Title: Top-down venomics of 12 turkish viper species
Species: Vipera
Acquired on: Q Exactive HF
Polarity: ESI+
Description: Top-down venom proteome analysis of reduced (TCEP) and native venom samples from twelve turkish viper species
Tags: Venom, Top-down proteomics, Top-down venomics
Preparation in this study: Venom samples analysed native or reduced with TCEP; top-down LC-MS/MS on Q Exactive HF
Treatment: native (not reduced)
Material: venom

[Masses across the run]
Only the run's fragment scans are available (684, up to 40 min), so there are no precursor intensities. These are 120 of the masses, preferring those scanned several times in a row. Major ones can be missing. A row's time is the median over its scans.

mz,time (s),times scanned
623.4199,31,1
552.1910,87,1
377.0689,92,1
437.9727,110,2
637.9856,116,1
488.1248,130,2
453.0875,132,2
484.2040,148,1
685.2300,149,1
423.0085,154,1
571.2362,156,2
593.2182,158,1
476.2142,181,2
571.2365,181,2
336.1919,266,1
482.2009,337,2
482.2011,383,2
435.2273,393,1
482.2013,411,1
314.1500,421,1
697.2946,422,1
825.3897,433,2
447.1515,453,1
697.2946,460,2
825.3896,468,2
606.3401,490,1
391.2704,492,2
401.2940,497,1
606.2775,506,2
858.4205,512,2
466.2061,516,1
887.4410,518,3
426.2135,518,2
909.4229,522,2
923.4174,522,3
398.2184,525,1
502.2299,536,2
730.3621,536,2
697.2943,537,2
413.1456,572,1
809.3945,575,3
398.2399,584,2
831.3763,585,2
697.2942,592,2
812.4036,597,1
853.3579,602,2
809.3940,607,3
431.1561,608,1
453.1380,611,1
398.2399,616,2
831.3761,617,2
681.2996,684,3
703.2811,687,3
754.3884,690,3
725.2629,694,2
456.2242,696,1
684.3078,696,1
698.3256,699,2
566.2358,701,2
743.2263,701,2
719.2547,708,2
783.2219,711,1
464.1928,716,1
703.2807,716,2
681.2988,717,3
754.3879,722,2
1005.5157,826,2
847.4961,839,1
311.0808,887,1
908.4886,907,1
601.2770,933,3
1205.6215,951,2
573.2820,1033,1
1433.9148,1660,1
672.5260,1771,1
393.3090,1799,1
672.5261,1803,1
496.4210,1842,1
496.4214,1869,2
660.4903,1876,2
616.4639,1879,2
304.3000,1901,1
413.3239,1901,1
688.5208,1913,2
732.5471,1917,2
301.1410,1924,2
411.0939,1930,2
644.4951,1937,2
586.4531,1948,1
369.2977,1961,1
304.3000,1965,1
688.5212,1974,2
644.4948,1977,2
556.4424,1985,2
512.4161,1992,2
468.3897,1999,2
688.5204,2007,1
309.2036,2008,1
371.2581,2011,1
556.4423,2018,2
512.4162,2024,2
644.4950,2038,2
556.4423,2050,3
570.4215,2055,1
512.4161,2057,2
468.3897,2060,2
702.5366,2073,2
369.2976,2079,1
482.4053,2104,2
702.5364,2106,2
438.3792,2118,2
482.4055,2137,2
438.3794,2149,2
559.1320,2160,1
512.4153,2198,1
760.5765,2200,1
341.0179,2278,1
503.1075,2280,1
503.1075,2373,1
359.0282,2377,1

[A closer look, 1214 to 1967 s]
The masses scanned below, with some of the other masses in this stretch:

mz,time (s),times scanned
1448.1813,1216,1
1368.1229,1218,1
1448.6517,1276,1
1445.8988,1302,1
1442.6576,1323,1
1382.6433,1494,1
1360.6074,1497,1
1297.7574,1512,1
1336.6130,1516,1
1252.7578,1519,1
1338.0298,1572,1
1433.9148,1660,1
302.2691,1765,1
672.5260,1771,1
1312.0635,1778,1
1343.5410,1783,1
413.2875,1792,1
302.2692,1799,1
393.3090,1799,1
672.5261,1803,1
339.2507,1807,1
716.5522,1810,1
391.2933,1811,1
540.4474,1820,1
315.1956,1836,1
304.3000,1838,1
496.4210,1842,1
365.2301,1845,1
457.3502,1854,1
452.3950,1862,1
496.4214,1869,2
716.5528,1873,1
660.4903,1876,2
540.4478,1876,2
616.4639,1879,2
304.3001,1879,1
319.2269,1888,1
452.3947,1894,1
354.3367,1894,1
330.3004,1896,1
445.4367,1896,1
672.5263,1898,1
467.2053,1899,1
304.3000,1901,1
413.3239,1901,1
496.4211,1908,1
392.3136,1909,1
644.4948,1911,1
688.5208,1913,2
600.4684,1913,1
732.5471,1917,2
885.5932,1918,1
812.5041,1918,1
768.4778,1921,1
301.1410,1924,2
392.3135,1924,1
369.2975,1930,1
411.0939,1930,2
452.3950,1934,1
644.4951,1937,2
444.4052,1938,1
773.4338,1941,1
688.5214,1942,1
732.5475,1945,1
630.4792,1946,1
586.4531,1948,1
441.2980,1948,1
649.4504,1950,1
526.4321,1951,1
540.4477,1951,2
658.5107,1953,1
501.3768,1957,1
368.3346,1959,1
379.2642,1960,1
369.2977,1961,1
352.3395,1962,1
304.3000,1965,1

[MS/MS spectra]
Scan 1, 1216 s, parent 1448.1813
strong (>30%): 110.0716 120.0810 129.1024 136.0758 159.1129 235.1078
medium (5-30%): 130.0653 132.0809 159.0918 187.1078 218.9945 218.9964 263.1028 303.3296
Small ions: 159.0918 C10H11N2+, 132.0809 C9H10N+, 130.0653 C9H8N+, 120.0810 C8H10N+, 110.0716 C5H8N3+.

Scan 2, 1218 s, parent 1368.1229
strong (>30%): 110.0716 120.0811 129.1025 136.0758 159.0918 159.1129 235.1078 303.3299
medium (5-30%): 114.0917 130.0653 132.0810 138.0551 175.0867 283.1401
Small ions: 159.0918 C10H11N2+, 132.0810 C9H10N+, 130.0653 C9H8N+, 129.1025 C6H13N2O+, 120.0811 C8H10N+, 114.0917 C6H12NO+, 110.0716 C5H8N3+.

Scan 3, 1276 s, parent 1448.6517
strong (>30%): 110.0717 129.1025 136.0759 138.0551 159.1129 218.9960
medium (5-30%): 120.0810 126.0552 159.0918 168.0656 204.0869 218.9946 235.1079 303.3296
Small ions: 159.0918 C10H11N2+, 129.1025 C6H13N2O+, 126.0552 C6H8NO2+, 120.0810 C8H10N+, 110.0717 C5H8N3+.

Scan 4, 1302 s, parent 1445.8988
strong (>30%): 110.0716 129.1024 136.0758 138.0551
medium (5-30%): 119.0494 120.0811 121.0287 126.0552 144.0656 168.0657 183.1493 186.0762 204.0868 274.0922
Small ions: 144.0656 C6H10NO3+, 126.0552 C6H8NO2+, 120.0811 C8H10N+, 110.0716 C5H8N3+.

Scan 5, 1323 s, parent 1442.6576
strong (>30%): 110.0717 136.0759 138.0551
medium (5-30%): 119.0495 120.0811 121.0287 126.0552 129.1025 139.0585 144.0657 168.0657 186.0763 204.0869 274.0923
Small ions: 144.0657 C6H10NO3+, 129.1025 C6H13N2O+, 126.0552 C6H8NO2+, 120.0811 C8H10N+, 110.0717 C5H8N3+.

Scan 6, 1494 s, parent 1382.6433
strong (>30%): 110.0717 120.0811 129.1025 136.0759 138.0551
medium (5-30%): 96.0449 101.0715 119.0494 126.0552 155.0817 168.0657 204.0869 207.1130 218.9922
Small ions: 129.1025 C6H13N2O+, 126.0552 C6H8NO2+, 120.0811 C8H10N+, 110.0717 C5H8N3+, 101.0715 C4H9N2O+, 96.0449 C5H6NO+.

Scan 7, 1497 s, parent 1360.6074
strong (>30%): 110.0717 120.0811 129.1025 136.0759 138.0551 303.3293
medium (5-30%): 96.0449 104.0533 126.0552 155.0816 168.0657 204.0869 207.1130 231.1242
Small ions: 129.1025 C6H13N2O+, 126.0552 C6H8NO2+, 120.0811 C8H10N+, 110.0717 C5H8N3+, 96.0449 C5H6NO+.

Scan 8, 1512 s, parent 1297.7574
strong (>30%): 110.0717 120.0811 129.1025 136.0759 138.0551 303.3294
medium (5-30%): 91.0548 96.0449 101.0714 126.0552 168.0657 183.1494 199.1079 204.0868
Small ions: 129.1025 C6H13N2O+, 126.0552 C6H8NO2+, 120.0811 C8H10N+, 110.0717 C5H8N3+, 101.0714 C4H9N2O+, 96.0449 C5H6NO+, 91.0548 C7H7+.

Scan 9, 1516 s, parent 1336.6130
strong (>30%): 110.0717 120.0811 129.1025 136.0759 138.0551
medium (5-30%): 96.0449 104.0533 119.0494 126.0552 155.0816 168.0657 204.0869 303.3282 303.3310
Small ions: 129.1025 C6H13N2O+, 126.0552 C6H8NO2+, 120.0811 C8H10N+, 110.0717 C5H8N3+, 96.0449 C5H6NO+.

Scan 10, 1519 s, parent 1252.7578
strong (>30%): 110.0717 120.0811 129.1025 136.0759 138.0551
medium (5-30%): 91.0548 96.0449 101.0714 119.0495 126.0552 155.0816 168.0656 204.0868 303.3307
Small ions: 129.1025 C6H13N2O+, 126.0552 C6H8NO2+, 120.0811 C8H10N+, 110.0717 C5H8N3+, 101.0714 C4H9N2O+, 96.0449 C5H6NO+, 91.0548 C7H7+.

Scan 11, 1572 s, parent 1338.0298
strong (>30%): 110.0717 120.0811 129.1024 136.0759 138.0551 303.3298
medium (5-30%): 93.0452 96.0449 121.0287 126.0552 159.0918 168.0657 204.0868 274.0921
Small ions: 159.0918 C10H11N2+, 126.0552 C6H8NO2+, 120.0811 C8H10N+, 110.0717 C5H8N3+, 96.0449 C5H6NO+, 93.0452 C5H5N2+.

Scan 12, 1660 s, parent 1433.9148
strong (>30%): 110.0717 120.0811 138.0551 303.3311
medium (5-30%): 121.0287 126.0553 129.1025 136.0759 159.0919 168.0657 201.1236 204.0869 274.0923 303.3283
Small ions: 159.0919 C10H11N2+, 129.1025 C6H13N2O+, 126.0553 C6H8NO2+, 120.0811 C8H10N+, 110.0717 C5H8N3+.

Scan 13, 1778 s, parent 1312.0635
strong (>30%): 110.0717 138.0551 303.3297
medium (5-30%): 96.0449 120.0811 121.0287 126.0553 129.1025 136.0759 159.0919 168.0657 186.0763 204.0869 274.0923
Small ions: 159.0919 C10H11N2+, 129.1025 C6H13N2O+, 126.0553 C6H8NO2+, 120.0811 C8H10N+, 110.0717 C5H8N3+, 96.0449 C5H6NO+.

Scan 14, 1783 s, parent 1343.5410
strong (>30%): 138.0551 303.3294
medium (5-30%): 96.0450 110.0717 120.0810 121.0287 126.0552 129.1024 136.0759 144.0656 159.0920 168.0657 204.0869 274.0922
Small ions: 159.0920 C10H11N2+, 144.0656 C6H10NO3+, 136.0759 C8H10NO+, 126.0552 C6H8NO2+, 120.0810 C8H10N+, 110.0717 C5H8N3+, 96.0450 C5H6NO+.

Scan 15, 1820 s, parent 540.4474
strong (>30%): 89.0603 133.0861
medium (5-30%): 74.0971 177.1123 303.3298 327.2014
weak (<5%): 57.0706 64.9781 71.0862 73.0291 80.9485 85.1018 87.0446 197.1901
C28H62NO8+; most likely C28H58O8 as [M+NH4]+. No structure assigned. Class: Organooxygen compounds.
Structure candidates for C28H58O8 [M+NH4]+, most likely first:
CCCCCCCCCCCCCCOCCOCCOCCOCCOCCOCCOCCO, p=25%
CCCCCCCCCCCCC(C)OCCOCCOCCOCCOCCOCCOCCO (in silico), p=8%
other, p=67%
Assigned peaks:
327.2014 C14H31O8+
197.1901 C13H25O+

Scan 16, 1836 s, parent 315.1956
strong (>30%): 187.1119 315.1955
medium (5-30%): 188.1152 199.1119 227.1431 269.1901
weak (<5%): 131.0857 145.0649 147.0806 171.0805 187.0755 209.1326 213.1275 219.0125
Putatively 1,4a-dimethyl-9-oxo-7-propan-2-yl-3,4,10,10a-tetrahydro-2H-phenanthrene-1-carboxylic acid (C20H26O3, [M+H]+): CC(C)c1ccc2c(c1)C(=O)CC1C(C)(C(=O)O)CCCC21C Stereochemistry is not determined. (Lipids and lipid-like molecules / Prenol lipids).
Assigned peaks:
315.1955 C20H27O3+ (precursor)
269.1901 C19H25O+ (CH2O2 lost)
227.1431 C16H19O+ (C4H8O2 lost)
213.1275 C15H17O+
209.1326 C16H17+
199.1119 C14H15O+
187.1119 C13H15O+
171.0805 C12H11O+
147.0806 C10H11O+
145.0649 C10H9O+
131.0857 C10H11+

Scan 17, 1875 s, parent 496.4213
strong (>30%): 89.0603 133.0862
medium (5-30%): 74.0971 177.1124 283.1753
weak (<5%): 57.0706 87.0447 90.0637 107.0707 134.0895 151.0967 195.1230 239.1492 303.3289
C26H58NO7+; most likely C26H54O7 as [M+NH4]+. No structure assigned. Class: Organooxygen compounds.
Assigned peaks:
283.1753 C12H27O7+

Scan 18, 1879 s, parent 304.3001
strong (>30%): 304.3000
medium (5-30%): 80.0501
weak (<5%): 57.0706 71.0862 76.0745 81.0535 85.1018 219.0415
Ion formula C21H38N+; adduct and structure open. Class: Pyridines and derivatives.
Assigned peaks:
304.3000 C21H38N+ (precursor)
80.0501 C5H6N+
71.0862 C5H11+
57.0706 C4H9+

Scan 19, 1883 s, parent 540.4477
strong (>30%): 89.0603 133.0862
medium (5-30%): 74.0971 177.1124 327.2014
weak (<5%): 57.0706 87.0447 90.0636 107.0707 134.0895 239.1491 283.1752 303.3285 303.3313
C28H62NO8+; most likely C28H58O8 as [M+NH4]+. No structure assigned. Class: Organooxygen compounds.
Structure candidates for C28H58O8 [M+NH4]+, most likely first:
CCCCCCCCCCCCCCOCCOCCOCCOCCOCCOCCOCCO, p=25%
CCCCCCCCCCCCC(C)OCCOCCOCCOCCOCCOCCOCCO (in silico), p=8%
other, p=67%
Assigned peaks:
327.2014 C14H31O8+

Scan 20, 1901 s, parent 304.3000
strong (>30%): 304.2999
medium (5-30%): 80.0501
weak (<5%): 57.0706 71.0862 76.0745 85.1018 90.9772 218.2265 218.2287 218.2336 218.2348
[M]+ of C21H38N: Cetylpyridinium, CCCCCCCCCCCCCCCC[n+]1ccccc1, or an isomer much like it. Class: Pyridines and derivatives.
Assigned peaks:
304.2999 C21H38N+ (precursor)
85.1018 C6H13+
80.0501 C5H6N+
71.0862 C5H11+
57.0706 C4H9+

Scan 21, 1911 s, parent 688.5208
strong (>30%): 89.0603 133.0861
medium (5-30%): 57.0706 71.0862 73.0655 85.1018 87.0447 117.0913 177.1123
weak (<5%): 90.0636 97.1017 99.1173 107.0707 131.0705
C34H74NO12+; most likely C34H70O12 as [M+NH4]+. No structure assigned. Class: Organooxygen compounds.
Structure candidates for C34H70O12 [M+NH4]+, most likely first:
CCCCCCCCCCCCOCCOCCOCCOCCOCCOCCOCCOCCOCCOCCOCCO, p=52%
other, p=48%
Assigned peaks:
177.1123 C8H17O4+
133.0861 C6H13O3+
117.0913 C6H13O2+
89.0603 C4H9O2+
87.0447 C4H7O2+
85.1018 C6H13+
73.0655 C4H9O+
71.0862 C5H11+
57.0706 C4H9+

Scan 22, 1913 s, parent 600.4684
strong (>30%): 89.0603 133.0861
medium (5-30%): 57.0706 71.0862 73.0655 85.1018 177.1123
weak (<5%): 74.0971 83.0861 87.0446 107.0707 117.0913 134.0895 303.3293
Polidocanol, C30H62O10, [M+NH4]+, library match (level 2). SMILES CCCCCCCCCCCCOCCOCCOCCOCCOCCOCCOCCOCCOCCO Chain, branch and double-bond positions are not determined. Class: Organooxygen compounds.
Assigned peaks:
177.1123 C8H17O4+
133.0861 C6H13O3+
117.0913 C6H13O2+
107.0707 C4H11O3+
89.0603 C4H9O2+
87.0446 C4H7O2+
85.1018 C6H13+
83.0861 C6H11+
73.0655 C4H9O+
71.0862 C5H11+
57.0706 C4H9+

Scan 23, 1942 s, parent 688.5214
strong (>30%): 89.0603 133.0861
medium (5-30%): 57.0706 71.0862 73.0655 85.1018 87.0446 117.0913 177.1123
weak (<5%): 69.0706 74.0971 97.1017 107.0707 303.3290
C34H74NO12+; most likely C34H70O12 as [M+NH4]+. No structure assigned. Class: Organooxygen compounds.
Structure candidates for C34H70O12 [M+NH4]+, most likely first:
CCCCCCCCCCCCOCCOCCOCCOCCOCCOCCOCCOCCOCCOCCOCCO, p=52%
other, p=48%
Assigned peaks:
177.1123 C8H17O4+
133.0861 C6H13O3+
117.0913 C6H13O2+
89.0603 C4H9O2+
87.0446 C4H7O2+
85.1018 C6H13+
73.0655 C4H9O+
71.0862 C5H11+
57.0706 C4H9+

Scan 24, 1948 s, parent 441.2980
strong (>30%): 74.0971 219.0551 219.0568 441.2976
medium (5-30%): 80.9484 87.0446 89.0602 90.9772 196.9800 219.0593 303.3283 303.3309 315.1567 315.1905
Tentative composition C26H42NaO4+. A better scan would help confirm this. Some main peaks are unassigned, so the spectrum may be mixed.

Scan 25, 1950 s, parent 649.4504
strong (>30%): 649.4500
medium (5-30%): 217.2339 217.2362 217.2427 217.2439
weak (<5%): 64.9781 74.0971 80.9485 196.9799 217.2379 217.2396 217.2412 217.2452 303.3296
Tentative composition C32H66NaO11+. This ion alone may not settle the call.

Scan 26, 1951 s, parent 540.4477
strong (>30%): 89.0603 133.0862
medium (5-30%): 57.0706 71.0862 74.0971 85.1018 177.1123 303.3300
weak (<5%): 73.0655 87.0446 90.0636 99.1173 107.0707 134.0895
Tentatively CCCCCCCCCCCCCCOCCOCCOCCOCCOCCOCCOCCO or a related isomer (C28H58O8, [M+NH4]+). Class: Organooxygen compounds.
Structure candidates for C28H58O8 [M+NH4]+, most likely first:
CCCCCCCCCCCCCCOCCOCCOCCOCCOCCOCCOCCO, p=36%
other, p=64%
Assigned peaks:
85.1018 C6H13+
71.0862 C5H11+
57.0706 C4H9+

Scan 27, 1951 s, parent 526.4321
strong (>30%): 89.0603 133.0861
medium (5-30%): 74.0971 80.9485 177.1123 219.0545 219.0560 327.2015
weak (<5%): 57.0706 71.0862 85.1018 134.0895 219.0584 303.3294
Tentative composition C27H60NO8+. Class: Organooxygen compounds.
Structure candidates for C27H56O8 [M+NH4]+, most likely first:
CCCCCCCCCCCCCOCCOCCOCCOCCOCCOCCOCCO, p=13%
CC(C)CCCCCCCCCCOCCOCCOCCOCCOCCOCCOCCO, p=3%
CCCCCCCCCCCC(C)OCCOCCOCCOCCOCCOCCOCCO (in silico), p=3%
other, p=81%
Assigned peaks:
327.2015 C14H31O8+
57.0706 C4H9+

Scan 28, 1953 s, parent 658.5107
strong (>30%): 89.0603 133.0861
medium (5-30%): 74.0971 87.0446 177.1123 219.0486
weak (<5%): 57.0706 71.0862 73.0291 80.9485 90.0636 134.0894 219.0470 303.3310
C33H72NO11+; most likely C33H68O11 as [M+NH4]+. No structure assigned. Class: Organooxygen compounds.
Structure candidates for C33H68O11 [M+NH4]+, most likely first:
C13-Alcohol-10-ethoxylate, CCCCCCCCCCCCCOCCOCCOCCOCCOCCOCCOCCOCCOCCOCCO, p=22%
CCCCCCCCCCCC(C)OCCOCCOCCOCCOCCOCCOCCOCCOCCOCCO, p=20%
CC(C)CCCCCCCCCCOCCOCCOCCOCCOCCOCCOCCOCCOCCOCCO, p=5%
other, p=53%
Assigned peaks:
177.1123 C8H17O4+
133.0861 C6H13O3+
89.0603 C4H9O2+
87.0446 C4H7O2+

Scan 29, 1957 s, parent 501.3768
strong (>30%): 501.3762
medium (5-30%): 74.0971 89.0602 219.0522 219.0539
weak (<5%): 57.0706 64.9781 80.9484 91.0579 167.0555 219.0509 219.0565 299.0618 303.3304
Tentative composition C26H54NaO7+. This ion alone may not settle the call.

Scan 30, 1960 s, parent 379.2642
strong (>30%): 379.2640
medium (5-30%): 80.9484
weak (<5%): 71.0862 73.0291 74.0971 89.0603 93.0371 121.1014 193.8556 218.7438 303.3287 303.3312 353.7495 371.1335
Small ions: 121.1014 C9H13+, 89.0603 C4H9O2+, 74.0971 C4H12N+, 73.0291 C3H5O2+, 71.0862 C5H11+.

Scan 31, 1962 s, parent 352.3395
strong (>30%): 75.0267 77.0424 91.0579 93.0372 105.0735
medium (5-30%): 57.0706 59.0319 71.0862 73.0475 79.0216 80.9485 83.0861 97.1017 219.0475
Small ions: 97.1017 C7H13+, 83.0861 C6H11+, 71.0862 C5H11+, 57.0706 C4H9+.

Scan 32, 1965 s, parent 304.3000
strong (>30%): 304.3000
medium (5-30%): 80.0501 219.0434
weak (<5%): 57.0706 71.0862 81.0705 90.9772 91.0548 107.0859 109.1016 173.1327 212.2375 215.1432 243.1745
Tentatively Cetylpyridinium, CCCCCCCCCCCCCCCC[n+]1ccccc1 or a related isomer (C21H38N, [M]+). Class: Pyridines and derivatives.
Structure candidates for C21H38N [M]+, most likely first:
Cetylpyridinium, CCCCCCCCCCCCCCCC[n+]1ccccc1, p=35%
other, p=65%
Assigned peaks:
304.3000 C21H38N+ (precursor)
212.2375 C14H30N+ (C7H8 lost)
109.1016 C8H13+
107.0859 C8H11+
91.0548 C7H7+
81.0705 C6H9+
80.0501 C5H6N+
71.0862 C5H11+
57.0706 C4H9+

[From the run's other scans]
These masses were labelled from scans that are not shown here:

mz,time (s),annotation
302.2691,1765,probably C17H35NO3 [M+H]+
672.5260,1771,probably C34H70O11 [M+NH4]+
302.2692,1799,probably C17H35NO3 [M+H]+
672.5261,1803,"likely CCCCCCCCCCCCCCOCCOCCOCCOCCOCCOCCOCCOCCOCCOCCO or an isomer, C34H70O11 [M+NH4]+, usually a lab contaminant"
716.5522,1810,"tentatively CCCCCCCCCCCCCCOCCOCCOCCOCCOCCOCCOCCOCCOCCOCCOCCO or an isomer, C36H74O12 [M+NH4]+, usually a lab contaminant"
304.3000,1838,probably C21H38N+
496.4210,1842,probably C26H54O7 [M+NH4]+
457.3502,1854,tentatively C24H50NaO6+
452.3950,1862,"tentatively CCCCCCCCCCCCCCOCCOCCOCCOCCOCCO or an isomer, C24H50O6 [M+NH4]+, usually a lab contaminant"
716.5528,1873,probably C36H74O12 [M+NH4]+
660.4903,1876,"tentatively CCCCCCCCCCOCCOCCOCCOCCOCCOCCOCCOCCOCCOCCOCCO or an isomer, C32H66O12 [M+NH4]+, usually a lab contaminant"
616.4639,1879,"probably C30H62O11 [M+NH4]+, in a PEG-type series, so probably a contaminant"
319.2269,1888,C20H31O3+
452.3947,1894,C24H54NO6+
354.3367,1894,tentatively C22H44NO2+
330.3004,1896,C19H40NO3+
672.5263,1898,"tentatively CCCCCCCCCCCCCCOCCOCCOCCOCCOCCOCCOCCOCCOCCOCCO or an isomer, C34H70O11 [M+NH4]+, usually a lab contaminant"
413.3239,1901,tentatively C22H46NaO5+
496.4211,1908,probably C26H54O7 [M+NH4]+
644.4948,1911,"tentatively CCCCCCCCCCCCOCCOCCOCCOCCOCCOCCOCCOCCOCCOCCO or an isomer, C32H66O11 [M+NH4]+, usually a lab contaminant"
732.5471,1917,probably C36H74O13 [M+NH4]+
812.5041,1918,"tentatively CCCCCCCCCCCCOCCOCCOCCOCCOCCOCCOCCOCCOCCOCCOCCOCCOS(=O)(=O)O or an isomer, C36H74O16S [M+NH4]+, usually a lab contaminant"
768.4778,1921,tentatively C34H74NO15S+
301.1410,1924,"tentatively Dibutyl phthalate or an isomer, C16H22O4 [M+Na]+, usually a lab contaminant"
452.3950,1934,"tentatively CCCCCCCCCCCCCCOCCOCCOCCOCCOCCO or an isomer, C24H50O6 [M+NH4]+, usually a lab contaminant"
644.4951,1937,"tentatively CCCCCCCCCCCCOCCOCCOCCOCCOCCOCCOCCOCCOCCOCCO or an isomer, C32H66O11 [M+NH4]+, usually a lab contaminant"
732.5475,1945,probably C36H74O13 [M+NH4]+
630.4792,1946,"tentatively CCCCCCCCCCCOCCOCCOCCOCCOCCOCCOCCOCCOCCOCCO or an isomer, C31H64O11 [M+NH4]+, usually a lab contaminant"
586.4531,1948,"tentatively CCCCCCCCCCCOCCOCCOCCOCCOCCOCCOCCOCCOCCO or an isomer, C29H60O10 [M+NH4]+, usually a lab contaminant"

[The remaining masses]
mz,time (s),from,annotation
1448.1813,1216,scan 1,unassigned
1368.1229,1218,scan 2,unassigned
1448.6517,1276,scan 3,unassigned
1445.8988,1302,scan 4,unassigned
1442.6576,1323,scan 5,unassigned
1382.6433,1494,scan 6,unassigned
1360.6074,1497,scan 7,unassigned
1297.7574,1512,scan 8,unassigned
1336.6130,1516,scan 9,unassigned
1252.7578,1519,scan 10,unassigned
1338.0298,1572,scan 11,unassigned
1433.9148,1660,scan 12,unassigned
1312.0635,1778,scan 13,unassigned
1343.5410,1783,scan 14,unassigned
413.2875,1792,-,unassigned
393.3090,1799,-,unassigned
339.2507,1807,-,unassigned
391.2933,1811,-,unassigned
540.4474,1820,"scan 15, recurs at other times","probably C28H58O8 [M+NH4]+ (perhaps background, or a peak's tail)"
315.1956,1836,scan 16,"putatively 1,4a-dimethyl-9-oxo-7-propan-2-yl-3,4,10,10a-tetrahydro-2H-phenanthrene-1-carboxylic acid, C20H26O3 [M+H]+"
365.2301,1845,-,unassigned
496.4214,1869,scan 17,probably C26H54O7 [M+NH4]+
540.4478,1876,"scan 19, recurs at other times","probably C28H58O8 [M+NH4]+ (perhaps background, or a peak's tail)"
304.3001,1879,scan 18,C21H38N+
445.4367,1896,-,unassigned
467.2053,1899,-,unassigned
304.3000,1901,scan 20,"Cetylpyridinium or an isomer, C21H38N [M]+, usually a lab contaminant"
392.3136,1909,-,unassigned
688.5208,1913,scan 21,probably C34H70O12 [M+NH4]+
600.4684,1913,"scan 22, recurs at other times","putatively Polidocanol or an isomer, C30H62O10 [M+NH4]+, usually a lab contaminant (perhaps background, or a peak's tail)"
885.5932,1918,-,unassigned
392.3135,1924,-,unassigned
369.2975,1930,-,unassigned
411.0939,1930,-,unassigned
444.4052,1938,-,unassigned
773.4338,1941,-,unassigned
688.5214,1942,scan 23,probably C34H70O12 [M+NH4]+
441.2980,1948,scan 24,tentatively C26H42NaO4+ (the spectrum may be mixed)
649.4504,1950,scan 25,tentatively C32H66NaO11+
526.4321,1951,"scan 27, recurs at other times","tentatively C27H60NO8+ (perhaps background, or a peak's tail)"
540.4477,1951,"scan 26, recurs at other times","tentatively CCCCCCCCCCCCCCOCCOCCOCCOCCOCCOCCOCCO or an isomer, C28H58O8 [M+NH4]+, usually a lab contaminant (perhaps background, or a peak's tail)"
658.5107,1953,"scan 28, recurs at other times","probably C33H68O11 [M+NH4]+ (perhaps background, or a peak's tail)"
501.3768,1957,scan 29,tentatively C26H54NaO7+
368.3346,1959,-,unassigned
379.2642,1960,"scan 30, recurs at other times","unassigned (perhaps background, or a peak's tail)"
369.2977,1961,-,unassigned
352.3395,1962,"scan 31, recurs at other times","unassigned (perhaps background, or a peak's tail)"
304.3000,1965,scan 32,"tentatively Cetylpyridinium or an isomer, C21H38N [M]+, usually a lab contaminant"